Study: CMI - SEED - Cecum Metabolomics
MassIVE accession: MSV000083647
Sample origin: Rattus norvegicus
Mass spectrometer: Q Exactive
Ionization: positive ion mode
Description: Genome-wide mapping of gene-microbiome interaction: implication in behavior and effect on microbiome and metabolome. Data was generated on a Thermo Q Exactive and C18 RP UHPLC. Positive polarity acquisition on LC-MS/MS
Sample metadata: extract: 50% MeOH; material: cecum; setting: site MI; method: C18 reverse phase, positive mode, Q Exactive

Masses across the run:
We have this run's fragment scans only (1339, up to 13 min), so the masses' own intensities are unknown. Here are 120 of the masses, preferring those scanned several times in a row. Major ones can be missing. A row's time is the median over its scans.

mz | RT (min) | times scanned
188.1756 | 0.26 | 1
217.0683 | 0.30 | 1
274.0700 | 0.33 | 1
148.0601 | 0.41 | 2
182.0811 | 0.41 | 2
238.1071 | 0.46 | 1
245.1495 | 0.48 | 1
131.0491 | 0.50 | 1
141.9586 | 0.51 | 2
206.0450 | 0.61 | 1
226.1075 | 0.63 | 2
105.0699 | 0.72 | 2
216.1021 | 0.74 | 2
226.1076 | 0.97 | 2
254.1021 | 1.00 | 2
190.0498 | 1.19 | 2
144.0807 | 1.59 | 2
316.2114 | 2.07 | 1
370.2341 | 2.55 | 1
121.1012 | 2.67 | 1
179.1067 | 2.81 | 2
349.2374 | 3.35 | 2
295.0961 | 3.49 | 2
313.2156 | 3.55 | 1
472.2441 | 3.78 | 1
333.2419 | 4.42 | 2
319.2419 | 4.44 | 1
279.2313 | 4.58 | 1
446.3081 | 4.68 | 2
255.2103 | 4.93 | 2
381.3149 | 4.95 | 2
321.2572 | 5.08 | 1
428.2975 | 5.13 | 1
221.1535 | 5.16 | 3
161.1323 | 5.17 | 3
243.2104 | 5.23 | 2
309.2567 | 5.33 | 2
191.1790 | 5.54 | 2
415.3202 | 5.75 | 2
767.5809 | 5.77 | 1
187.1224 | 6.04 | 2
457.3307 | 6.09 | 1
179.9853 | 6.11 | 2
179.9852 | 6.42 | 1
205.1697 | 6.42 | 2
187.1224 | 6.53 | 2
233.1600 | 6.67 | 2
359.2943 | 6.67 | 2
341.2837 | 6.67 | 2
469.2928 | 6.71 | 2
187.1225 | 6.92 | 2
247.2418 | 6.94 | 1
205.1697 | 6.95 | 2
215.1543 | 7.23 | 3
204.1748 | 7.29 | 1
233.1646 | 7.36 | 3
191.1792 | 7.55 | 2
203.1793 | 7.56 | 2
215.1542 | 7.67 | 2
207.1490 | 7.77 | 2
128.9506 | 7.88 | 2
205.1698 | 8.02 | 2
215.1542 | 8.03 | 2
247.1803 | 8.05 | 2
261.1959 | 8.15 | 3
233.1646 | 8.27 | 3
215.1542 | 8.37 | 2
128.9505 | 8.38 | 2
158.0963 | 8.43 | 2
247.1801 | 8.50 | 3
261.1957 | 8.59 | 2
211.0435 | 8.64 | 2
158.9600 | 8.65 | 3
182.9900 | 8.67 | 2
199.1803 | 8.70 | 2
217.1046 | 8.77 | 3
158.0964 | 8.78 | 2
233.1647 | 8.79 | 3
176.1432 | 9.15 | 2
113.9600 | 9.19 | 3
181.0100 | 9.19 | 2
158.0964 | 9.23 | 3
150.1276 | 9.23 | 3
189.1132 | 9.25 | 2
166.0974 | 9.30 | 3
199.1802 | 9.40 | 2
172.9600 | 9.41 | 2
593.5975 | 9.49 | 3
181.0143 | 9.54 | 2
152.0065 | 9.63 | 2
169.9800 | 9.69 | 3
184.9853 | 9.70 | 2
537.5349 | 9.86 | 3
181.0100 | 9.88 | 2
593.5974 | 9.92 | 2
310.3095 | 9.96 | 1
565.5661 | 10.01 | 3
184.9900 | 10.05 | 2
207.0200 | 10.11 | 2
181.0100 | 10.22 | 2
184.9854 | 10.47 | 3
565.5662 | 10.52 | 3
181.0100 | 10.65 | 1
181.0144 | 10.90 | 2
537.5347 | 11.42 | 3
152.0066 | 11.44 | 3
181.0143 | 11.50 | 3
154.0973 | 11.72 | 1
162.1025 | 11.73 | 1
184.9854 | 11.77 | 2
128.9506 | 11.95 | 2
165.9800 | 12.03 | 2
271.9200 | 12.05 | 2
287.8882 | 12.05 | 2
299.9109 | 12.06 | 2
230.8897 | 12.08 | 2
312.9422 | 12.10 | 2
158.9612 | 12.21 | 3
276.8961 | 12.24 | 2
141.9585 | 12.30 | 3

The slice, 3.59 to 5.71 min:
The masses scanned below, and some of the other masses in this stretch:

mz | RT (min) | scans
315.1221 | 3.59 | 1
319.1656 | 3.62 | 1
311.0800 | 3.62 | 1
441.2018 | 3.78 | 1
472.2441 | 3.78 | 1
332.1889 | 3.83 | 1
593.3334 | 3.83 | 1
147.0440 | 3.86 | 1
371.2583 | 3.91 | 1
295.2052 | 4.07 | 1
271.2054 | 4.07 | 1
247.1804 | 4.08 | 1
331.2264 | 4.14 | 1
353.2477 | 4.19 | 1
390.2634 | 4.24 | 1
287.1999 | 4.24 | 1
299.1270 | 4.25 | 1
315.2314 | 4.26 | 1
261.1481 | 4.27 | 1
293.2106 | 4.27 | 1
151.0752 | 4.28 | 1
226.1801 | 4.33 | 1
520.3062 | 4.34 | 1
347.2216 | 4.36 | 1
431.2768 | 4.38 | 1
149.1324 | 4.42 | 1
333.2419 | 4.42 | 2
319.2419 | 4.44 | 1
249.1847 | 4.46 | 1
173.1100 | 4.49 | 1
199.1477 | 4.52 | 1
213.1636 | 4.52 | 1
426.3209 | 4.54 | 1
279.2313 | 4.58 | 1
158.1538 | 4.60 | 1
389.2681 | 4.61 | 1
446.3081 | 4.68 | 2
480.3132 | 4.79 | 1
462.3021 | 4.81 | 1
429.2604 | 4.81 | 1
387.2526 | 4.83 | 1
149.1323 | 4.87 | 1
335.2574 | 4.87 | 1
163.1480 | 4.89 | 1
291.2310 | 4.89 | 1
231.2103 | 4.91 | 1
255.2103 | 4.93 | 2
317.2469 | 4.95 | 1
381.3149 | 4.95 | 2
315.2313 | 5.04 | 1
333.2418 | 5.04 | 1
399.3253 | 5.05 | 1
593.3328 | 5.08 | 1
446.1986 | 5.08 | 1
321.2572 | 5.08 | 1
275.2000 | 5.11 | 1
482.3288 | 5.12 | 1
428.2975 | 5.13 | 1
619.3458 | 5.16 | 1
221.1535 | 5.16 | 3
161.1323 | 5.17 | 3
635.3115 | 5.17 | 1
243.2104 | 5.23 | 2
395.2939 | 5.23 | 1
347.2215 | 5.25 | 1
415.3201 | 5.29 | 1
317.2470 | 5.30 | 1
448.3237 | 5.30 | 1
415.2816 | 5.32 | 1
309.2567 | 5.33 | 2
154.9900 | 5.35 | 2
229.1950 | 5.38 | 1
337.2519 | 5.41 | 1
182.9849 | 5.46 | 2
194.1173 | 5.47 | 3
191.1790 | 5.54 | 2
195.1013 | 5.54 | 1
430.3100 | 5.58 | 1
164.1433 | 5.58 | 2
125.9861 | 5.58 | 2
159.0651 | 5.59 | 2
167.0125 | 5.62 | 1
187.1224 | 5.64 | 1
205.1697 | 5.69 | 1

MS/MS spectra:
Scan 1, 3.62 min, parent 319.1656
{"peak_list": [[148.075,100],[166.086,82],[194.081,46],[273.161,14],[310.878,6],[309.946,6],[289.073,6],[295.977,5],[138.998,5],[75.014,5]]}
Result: C17H23N2O4+; most likely C17H22N2O4 as [M+H]+. No structure assigned.
Peak assignments: 148.075 = C9H10NO+ | 166.086 = C9H12NO2+ | 194.081 = C10H12NO3+ | 273.161 = C16H21N2O2+

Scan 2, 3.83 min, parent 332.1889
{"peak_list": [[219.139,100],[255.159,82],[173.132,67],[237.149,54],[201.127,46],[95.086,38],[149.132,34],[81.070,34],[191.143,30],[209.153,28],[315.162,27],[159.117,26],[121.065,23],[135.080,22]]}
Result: Ion formula C16H30NO4S+; adduct and structure open.
Peak assignments: 81.070 = C6H9+ | 95.086 = C7H11+ | 121.065 = C8H9O+ | 135.080 = C9H11O+ | 149.132 = C11H17+ | 159.117 = C12H15+ | 173.132 = C13H17+ | 191.143 = C13H19O+ | 201.127 = C14H17O+ | 209.153 = C13H21O2+ | 219.139 = C14H19O2+ | 237.149 = C14H21O3+ | 255.159 = C14H23O4+ | 315.162 = C16H27O4S+

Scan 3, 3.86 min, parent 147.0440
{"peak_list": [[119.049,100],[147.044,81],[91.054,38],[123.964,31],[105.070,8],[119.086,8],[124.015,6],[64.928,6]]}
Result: Ion formula C9H7O2+; adduct and structure open.
Peak assignments: 91.054 = C7H7+ | 119.049 = C8H7O+ | 147.044 = C9H7O2+ (precursor)

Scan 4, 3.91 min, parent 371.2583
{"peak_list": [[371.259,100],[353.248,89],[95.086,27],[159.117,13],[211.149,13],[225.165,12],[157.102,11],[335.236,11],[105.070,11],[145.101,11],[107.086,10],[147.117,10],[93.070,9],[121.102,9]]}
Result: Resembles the [M+H-2H2O]+ spectrum of Muricholic acid (CC(CCC(=O)O)C1CCC2C3C(O)C(O)C4CC(O)CCC4(C)C3CCC12C, m/z 373.2737); the precursor differs by -H2. 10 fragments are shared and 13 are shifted. That gives C24H35O3+. The scaffold is a hypothesis.
Peak assignments: 93.070 = C7H9+ | 95.086 = C7H11+ | 105.070 = C8H9+ | 107.086 = C8H11+ | 121.102 = C9H13+ | 145.101 = C11H13+ | 147.117 = C11H15+ | 157.102 = C12H13+ | 159.117 = C12H15+ | 335.236 = C24H31O+ | 353.248 = C24H33O2+ | 371.259 = C24H35O3+ (precursor)

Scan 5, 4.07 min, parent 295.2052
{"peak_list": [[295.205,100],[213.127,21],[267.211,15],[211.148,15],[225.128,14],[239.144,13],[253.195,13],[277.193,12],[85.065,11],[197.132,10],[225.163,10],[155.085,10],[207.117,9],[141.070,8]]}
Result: Ion formula C21H27O+; adduct and structure open.
Peak assignments: 85.065 = C5H9O+ | 141.070 = C11H9+ | 155.085 = C12H11+ | 197.132 = C15H17+ | 207.117 = C16H15+ | 211.148 = C16H19+ | 213.127 = C15H17O+ | 225.128 = C16H17O+ | 225.163 = C17H21+ | 239.144 = C17H19O+ | 253.195 = C19H25+ | 267.211 = C20H27+ | 295.205 = C21H27O+ (precursor)

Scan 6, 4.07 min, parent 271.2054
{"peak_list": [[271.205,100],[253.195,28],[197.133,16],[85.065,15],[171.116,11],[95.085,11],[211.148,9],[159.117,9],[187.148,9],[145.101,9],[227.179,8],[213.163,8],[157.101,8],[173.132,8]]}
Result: Ion formula C19H27O+; adduct and structure open. Class: Steroids and steroid derivatives.
Peak assignments: 85.065 = C5H9O+ | 95.085 = C7H11+ | 145.101 = C11H13+ | 157.101 = C12H13+ | 159.117 = C12H15+ | 171.116 = C13H15+ | 173.132 = C13H17+ | 187.148 = C14H19+ | 197.133 = C15H17+ | 211.148 = C16H19+ | 213.163 = C16H21+ | 227.179 = C17H23+ | 253.195 = C19H25+ | 271.205 = C19H27O+ (precursor)

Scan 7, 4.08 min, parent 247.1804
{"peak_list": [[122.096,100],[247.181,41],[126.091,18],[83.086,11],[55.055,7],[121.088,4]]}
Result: Ion formula C15H23N2O+; adduct and structure open.
Peak assignments: 55.055 = C4H7+ | 83.086 = C6H11+ | 122.096 = C8H12N+ | 126.091 = C7H12NO+ | 247.181 = C15H23N2O+ (precursor)

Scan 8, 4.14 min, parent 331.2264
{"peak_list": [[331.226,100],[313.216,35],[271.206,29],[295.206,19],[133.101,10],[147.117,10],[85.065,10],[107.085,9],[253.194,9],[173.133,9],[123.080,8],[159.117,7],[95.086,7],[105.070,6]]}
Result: Ion formula C21H31O3+; adduct and structure open. Class: Steroids and steroid derivatives.
Peak assignments: 85.065 = C5H9O+ | 95.086 = C7H11+ | 105.070 = C8H9+ | 107.085 = C8H11+ | 123.080 = C8H11O+ | 133.101 = C10H13+ | 147.117 = C11H15+ | 159.117 = C12H15+ | 173.133 = C13H17+ | 253.194 = C19H25+ | 271.206 = C19H27O+ | 295.206 = C21H27O+ | 313.216 = C21H29O2+ | 331.226 = C21H31O3+ (precursor)

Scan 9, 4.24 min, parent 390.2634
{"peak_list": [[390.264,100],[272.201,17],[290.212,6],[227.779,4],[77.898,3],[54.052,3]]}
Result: Ion formula C23H36NO4+; adduct and structure open.
Peak assignments: 272.201 = C18H26NO+ | 290.212 = C18H28NO2+ | 390.264 = C23H36NO4+ (precursor)
Ranked candidates for C23H35NO4 [M+H]+: CCCCCCC1CC(C(=O)OCC)(C(=O)OCC)Cc2ncc(CC)cc21: 0.09 | CC(C)(C)CCC1CC(C(CNC(=O)OC(C)(C)C)c2ccccc2)OC1=O: 0.04 | not listed: 0.87

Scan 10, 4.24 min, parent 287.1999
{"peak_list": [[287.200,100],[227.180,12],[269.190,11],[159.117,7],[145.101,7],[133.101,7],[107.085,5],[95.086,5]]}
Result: Ion formula C19H27O2+; adduct and structure open.
Peak assignments: 95.086 = C7H11+ | 107.085 = C8H11+ | 133.101 = C10H13+ | 145.101 = C11H13+ | 159.117 = C12H15+ | 227.180 = C17H23+ | 269.190 = C19H25O+ | 287.200 = C19H27O2+ (precursor)

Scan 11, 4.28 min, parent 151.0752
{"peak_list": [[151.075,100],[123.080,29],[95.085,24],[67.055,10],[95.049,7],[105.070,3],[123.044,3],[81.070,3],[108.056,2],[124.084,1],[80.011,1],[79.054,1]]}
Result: Ion formula C9H11O2+; adduct and structure open.
Peak assignments: 67.055 = C5H7+ | 79.054 = C6H7+ | 81.070 = C6H9+ | 95.049 = C6H7O+ | 95.085 = C7H11+ | 105.070 = C8H9+ | 123.044 = C7H7O2+ | 123.080 = C8H11O+ | 151.075 = C9H11O2+ (precursor)

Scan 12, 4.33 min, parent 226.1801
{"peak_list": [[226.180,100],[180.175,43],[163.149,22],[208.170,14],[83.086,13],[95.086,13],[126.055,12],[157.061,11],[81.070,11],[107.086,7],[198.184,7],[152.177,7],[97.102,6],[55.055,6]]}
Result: Ion formula C13H24NO2+; adduct and structure open.
Peak assignments: 55.055 = C4H7+ | 81.070 = C6H9+ | 83.086 = C6H11+ | 95.086 = C7H11+ | 97.102 = C7H13+ | 107.086 = C8H11+ | 126.055 = C6H8NO2+ | 163.149 = C12H19+ | 180.175 = C12H22N+ | 198.184 = C12H24NO+ | 208.170 = C13H22NO+ | 226.180 = C13H24NO2+ (precursor)

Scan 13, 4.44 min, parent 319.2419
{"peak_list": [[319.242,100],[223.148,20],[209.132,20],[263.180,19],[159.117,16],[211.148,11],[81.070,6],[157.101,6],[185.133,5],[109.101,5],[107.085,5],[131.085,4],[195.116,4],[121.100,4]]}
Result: Tentative composition C24H31+.
Peak assignments: 81.070 = C6H9+ | 107.085 = C8H11+ | 109.101 = C8H13+ | 121.100 = C9H13+ | 131.085 = C10H11+ | 157.101 = C12H13+ | 159.117 = C12H15+ | 185.133 = C14H17+ | 195.116 = C15H15+ | 209.132 = C16H17+ | 211.148 = C16H19+ | 223.148 = C17H19+ | 263.180 = C20H23+ | 319.242 = C24H31+ (precursor)

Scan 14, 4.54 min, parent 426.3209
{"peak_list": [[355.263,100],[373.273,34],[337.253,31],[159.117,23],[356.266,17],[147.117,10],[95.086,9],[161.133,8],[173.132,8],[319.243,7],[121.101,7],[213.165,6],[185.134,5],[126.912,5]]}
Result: C24H40O5, [M+NH4]+: cholic acid or an isomer (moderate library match). CC(CCC(=O)O)C1CCC2C3C(O)CC4CC(O)CCC4(C)C3CC(O)C12C. Compound class: Lipids and lipid-like molecules > Steroids and steroid derivatives.
Peak assignments: 95.086 = C7H11+ | 121.101 = C9H13+ | 147.117 = C11H15+ | 159.117 = C12H15+ | 161.133 = C12H17+ | 173.132 = C13H17+ | 213.165 = C16H21+ | 337.253 = C24H33O+ | 355.263 = C24H35O2+ | 373.273 = C24H37O3+

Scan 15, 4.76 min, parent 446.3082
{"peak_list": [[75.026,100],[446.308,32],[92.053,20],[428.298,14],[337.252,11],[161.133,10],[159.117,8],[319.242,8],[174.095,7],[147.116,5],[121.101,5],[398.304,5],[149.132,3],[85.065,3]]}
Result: Tentative composition C27H44NO2S+.
Peak assignments: 75.026 = C3H7S+ | 92.053 = C3H10NS+ | 121.101 = C9H13+ | 147.116 = C11H15+ | 159.117 = C12H15+ | 161.133 = C12H17+ | 174.095 = C8H16NOS+ | 319.242 = C24H31+ | 337.252 = C24H33O+ | 398.304 = C26H40NO2+ | 428.298 = C27H42NOS+ | 446.308 = C27H44NO2S+ (precursor)
Ranked candidates: CSCCNC(=O)CCC(C)C1CCC2C3C(O)C(O)C4CC(O)CCC4(C)C3CCC12C as [M+H-2H2O]+: 0.17 | CSCCNC(=O)CCC(C)C1CCC2C3C(O)CC4CC(=O)CCC4(C)C3CCC12C as [M+H-H2O]+ (in silico): 0.06 | not listed: 0.77

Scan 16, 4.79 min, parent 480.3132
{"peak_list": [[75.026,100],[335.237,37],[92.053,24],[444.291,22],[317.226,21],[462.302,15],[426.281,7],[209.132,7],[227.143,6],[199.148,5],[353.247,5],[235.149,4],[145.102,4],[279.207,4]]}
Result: Ion formula C27H46NO4S+; adduct and structure open.
Peak assignments: 75.026 = C3H7S+ | 92.053 = C3H10NS+ | 199.148 = C15H19+ | 209.132 = C16H17+ | 227.143 = C16H19O+ | 235.149 = C18H19+ | 317.226 = C24H29+ | 335.237 = C24H31O+ | 353.247 = C24H33O2+ | 426.281 = C27H40NOS+ | 444.291 = C27H42NO2S+ | 462.302 = C27H44NO3S+

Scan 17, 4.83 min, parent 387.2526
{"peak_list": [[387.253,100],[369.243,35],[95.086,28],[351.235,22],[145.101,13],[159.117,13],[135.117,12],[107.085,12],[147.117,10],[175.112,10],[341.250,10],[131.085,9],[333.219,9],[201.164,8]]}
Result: Ion formula C24H35O4+; adduct and structure open. Class: Steroids and steroid derivatives.
Peak assignments: 95.086 = C7H11+ | 107.085 = C8H11+ | 131.085 = C10H11+ | 135.117 = C10H15+ | 145.101 = C11H13+ | 147.117 = C11H15+ | 159.117 = C12H15+ | 175.112 = C12H15O+ | 201.164 = C15H21+ | 369.243 = C24H33O3+ | 387.253 = C24H35O4+ (precursor)

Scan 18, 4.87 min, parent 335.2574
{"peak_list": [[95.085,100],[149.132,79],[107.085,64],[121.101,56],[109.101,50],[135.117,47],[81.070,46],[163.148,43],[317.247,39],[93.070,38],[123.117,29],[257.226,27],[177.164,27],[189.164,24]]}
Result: Ion formula C21H35O3+; adduct and structure open.
Peak assignments: 81.070 = C6H9+ | 93.070 = C7H9+ | 95.085 = C7H11+ | 107.085 = C8H11+ | 109.101 = C8H13+ | 121.101 = C9H13+ | 123.117 = C9H15+ | 135.117 = C10H15+ | 149.132 = C11H17+ | 163.148 = C12H19+ | 177.164 = C13H21+ | 189.164 = C14H21+ | 257.226 = C19H29+ | 317.247 = C21H33O2+

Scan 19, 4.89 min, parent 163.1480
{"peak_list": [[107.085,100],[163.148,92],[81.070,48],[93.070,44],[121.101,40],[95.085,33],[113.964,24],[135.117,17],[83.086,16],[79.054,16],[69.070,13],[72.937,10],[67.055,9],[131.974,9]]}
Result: Ion formula C12H19+; adduct and structure open.
Peak assignments: 67.055 = C5H7+ | 69.070 = C5H9+ | 79.054 = C6H7+ | 81.070 = C6H9+ | 83.086 = C6H11+ | 93.070 = C7H9+ | 95.085 = C7H11+ | 107.085 = C8H11+ | 121.101 = C9H13+ | 135.117 = C10H15+ | 163.148 = C12H19+ (precursor)

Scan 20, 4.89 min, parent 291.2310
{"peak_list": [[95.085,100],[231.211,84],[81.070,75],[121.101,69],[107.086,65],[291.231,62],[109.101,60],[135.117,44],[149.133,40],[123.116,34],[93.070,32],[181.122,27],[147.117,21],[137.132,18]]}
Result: Ion formula C19H31O2+; adduct and structure open.
Peak assignments: 81.070 = C6H9+ | 93.070 = C7H9+ | 95.085 = C7H11+ | 107.086 = C8H11+ | 109.101 = C8H13+ | 121.101 = C9H13+ | 123.116 = C9H15+ | 135.117 = C10H15+ | 137.132 = C10H17+ | 147.117 = C11H15+ | 149.133 = C11H17+ | 181.122 = C11H17O2+ | 231.211 = C17H27+ | 291.231 = C19H31O2+ (precursor)
Ranked candidates: CC12CCC3C(CCC4CCCCC43C)C1CC(=O)OC2 as [M+H]+: 0.24 | CC1(O)CCC2C(CCC3CCCCC32C)C1CCC(=O)O as [M+H-H2O]+: 0.03 | not listed: 0.73

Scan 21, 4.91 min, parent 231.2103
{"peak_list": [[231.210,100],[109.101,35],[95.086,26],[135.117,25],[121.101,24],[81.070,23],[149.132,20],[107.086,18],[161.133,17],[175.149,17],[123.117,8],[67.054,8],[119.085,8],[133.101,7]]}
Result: Ion formula C17H27+; adduct and structure open.
Peak assignments: 67.054 = C5H7+ | 81.070 = C6H9+ | 95.086 = C7H11+ | 107.086 = C8H11+ | 109.101 = C8H13+ | 119.085 = C9H11+ | 121.101 = C9H13+ | 123.117 = C9H15+ | 133.101 = C10H13+ | 135.117 = C10H15+ | 149.132 = C11H17+ | 161.133 = C12H17+ | 175.149 = C13H19+ | 231.210 = C17H27+ (precursor)

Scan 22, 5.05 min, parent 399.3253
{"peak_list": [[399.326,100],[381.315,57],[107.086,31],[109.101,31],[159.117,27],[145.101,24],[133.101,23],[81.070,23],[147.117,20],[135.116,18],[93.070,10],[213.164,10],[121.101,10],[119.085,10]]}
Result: Ion formula C27H43O2+; adduct and structure open. Class: Steroids and steroid derivatives.
Peak assignments: 81.070 = C6H9+ | 93.070 = C7H9+ | 107.086 = C8H11+ | 109.101 = C8H13+ | 119.085 = C9H11+ | 121.101 = C9H13+ | 133.101 = C10H13+ | 135.116 = C10H15+ | 145.101 = C11H13+ | 147.117 = C11H15+ | 159.117 = C12H15+ | 213.164 = C16H21+ | 381.315 = C27H41O+ | 399.326 = C27H43O2+ (precursor)

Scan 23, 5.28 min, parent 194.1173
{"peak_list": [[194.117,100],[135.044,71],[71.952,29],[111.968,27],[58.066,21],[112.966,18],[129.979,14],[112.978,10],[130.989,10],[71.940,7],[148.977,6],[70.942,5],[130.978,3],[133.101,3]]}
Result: C11H16NO2+; most likely C11H16NO2 as [M]+. No structure assigned.

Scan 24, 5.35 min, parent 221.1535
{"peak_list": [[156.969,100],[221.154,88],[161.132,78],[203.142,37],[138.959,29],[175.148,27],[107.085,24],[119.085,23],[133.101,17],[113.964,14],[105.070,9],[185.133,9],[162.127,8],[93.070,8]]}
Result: C14H21O2+; most likely C14H20O2 as [M+H]+. No structure assigned.
Peak assignments: 93.070 = C7H9+ | 105.070 = C8H9+ | 107.085 = C8H11+ | 119.085 = C9H11+ | 133.101 = C10H13+ | 161.132 = C12H17+ | 175.148 = C13H19+ | 185.133 = C14H17+ | 203.142 = C14H19O+ | 221.154 = C14H21O2+ (precursor)
Ranked candidates for C14H20O2 [M+H]+: C=C1CCCC2(C)CC3OC(=O)CC3CC12: 0.10 | not listed: 0.90

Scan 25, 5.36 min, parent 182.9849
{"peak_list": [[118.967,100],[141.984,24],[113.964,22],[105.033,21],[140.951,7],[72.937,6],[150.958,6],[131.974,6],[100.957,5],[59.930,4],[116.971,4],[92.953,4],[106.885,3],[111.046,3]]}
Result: Likely inorganic or metal-containing ion.

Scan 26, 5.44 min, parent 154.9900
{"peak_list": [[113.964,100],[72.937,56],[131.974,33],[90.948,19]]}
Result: Likely inorganic or metal-containing ion.

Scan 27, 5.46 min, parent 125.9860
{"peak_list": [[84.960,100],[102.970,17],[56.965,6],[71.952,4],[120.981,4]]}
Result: Likely calcium adduct ion: CaC3H4NO2+.

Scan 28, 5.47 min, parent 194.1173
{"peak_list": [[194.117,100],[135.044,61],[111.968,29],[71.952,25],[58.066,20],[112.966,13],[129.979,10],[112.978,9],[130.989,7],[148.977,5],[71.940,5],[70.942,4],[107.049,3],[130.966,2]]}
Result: C11H16NO2+; most likely C11H16NO2 as [M]+. No structure assigned.

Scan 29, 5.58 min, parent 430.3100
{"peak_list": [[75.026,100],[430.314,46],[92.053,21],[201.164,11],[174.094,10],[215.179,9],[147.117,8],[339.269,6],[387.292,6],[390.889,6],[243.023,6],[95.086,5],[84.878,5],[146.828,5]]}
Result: Fragments with one fitting formula: 147.117 C11H15+, 95.086 C7H11+. Formula: undetermined. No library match.

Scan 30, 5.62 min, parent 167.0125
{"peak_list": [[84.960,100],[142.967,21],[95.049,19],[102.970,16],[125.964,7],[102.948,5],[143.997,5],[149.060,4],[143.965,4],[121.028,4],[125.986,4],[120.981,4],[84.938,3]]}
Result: Likely inorganic or metal-containing ion.

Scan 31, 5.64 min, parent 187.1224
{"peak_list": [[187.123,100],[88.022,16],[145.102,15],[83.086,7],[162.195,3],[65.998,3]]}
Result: Tentative composition C12H15N2+.

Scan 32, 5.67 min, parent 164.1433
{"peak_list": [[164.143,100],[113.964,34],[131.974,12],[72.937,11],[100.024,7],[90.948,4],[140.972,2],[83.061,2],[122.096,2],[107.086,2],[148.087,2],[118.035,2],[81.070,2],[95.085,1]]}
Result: Likely inorganic or metal-containing ion. This scan alone may not settle the call.

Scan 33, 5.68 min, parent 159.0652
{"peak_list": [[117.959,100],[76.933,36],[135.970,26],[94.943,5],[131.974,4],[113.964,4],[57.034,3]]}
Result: Likely inorganic or metal-containing ion.

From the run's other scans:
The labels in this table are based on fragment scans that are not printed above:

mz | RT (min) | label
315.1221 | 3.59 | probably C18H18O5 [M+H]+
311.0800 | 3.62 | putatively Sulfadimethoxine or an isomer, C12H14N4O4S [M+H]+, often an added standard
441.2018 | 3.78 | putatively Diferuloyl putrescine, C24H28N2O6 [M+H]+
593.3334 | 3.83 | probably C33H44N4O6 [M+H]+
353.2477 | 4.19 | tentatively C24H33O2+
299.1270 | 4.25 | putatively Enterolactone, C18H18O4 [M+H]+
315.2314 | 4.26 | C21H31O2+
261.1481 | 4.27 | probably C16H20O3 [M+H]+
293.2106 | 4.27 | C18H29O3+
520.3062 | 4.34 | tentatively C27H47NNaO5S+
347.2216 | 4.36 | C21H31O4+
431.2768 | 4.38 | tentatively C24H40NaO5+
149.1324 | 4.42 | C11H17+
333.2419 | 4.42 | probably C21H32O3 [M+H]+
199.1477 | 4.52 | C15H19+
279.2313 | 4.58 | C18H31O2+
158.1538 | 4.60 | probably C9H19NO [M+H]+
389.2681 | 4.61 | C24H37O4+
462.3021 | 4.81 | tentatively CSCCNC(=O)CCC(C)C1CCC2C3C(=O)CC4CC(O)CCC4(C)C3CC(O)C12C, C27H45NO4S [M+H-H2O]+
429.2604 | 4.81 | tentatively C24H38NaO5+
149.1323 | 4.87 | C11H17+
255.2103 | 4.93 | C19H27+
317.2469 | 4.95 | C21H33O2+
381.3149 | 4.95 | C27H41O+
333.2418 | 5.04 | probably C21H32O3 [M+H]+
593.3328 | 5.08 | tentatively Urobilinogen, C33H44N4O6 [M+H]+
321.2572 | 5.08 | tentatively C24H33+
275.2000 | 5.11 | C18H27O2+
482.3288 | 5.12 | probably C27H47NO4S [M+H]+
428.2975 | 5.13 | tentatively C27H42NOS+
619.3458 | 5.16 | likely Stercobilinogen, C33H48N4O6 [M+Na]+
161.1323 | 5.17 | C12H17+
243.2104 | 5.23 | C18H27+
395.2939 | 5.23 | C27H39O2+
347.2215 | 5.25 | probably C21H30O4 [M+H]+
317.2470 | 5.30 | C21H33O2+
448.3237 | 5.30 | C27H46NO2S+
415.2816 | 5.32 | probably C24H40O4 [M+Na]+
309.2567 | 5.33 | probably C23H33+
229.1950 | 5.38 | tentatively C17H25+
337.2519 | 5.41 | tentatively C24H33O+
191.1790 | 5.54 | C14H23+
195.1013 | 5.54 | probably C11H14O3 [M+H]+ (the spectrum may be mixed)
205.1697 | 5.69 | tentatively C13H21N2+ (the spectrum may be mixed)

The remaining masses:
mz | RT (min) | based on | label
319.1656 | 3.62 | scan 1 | probably C17H22N2O4 [M+H]+
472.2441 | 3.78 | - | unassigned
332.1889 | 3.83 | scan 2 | C16H30NO4S+
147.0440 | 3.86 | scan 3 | C9H7O2+
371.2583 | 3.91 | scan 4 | C24H35O3+
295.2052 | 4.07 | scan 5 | C21H27O+
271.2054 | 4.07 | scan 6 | C19H27O+
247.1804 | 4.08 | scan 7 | C15H23N2O+
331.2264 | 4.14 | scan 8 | C21H31O3+
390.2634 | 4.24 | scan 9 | C23H36NO4+
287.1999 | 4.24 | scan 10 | C19H27O2+
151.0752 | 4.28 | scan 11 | C9H11O2+
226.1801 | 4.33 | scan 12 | C13H24NO2+
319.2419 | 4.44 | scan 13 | tentatively C24H31+
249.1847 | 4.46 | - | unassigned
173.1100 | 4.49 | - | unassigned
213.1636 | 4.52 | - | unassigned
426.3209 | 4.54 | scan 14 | tentatively cholic acid or an isomer, C24H40O5 [M+NH4]+
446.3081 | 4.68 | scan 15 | tentatively C27H44NO2S+
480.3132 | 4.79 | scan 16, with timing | probably [M+H]+ of the molecule that gives 462.3021 (C27H45NO4S)
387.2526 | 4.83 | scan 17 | C24H35O4+
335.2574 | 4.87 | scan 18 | C21H35O3+
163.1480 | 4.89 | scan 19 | C12H19+
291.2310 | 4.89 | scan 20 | C19H31O2+
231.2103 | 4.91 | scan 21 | C17H27+
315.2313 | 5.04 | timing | probably [M+H-H2O]+ of the molecule that gives 333.2418 (C21H32O3)
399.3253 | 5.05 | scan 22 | C27H43O2+
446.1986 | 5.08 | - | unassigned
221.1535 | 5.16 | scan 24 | probably C14H20O2 [M+H]+
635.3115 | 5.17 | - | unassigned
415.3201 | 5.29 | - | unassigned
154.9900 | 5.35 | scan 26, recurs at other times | probably an inorganic or metal-containing ion (perhaps background, or a peak's tail)
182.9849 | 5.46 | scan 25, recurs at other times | probably an inorganic or metal-containing ion (perhaps background, or a peak's tail)
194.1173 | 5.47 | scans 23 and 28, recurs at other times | probably C11H16NO2 [M]+ (perhaps background, or a peak's tail)
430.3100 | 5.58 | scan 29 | unassigned
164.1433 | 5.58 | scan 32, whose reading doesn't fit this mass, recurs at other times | unassigned (perhaps background, or a peak's tail)
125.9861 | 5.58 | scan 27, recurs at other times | probably a calcium adduct ion (perhaps background, or a peak's tail)
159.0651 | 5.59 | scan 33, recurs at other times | probably an inorganic or metal-containing ion (perhaps background, or a peak's tail)
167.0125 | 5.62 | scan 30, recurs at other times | probably an inorganic or metal-containing ion (perhaps background, or a peak's tail)
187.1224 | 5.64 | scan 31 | tentatively C12H15N2+

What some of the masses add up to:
- At 4.81 min, 2 masses probably come from one molecule, tentatively CSCCNC(=O)CCC(C)C1CCC2C3C(=O)CC4CC(O)CCC4(C)C3CC(O)C12C (C27H45NO4S): 462.3021 [M+H-H2O]+ and 480.3132 [M+H]+.
- At 5.04 min, 2 masses probably come from one molecule, C21H32O3: 333.2418 [M+H]+ and 315.2313 [M+H-H2O]+.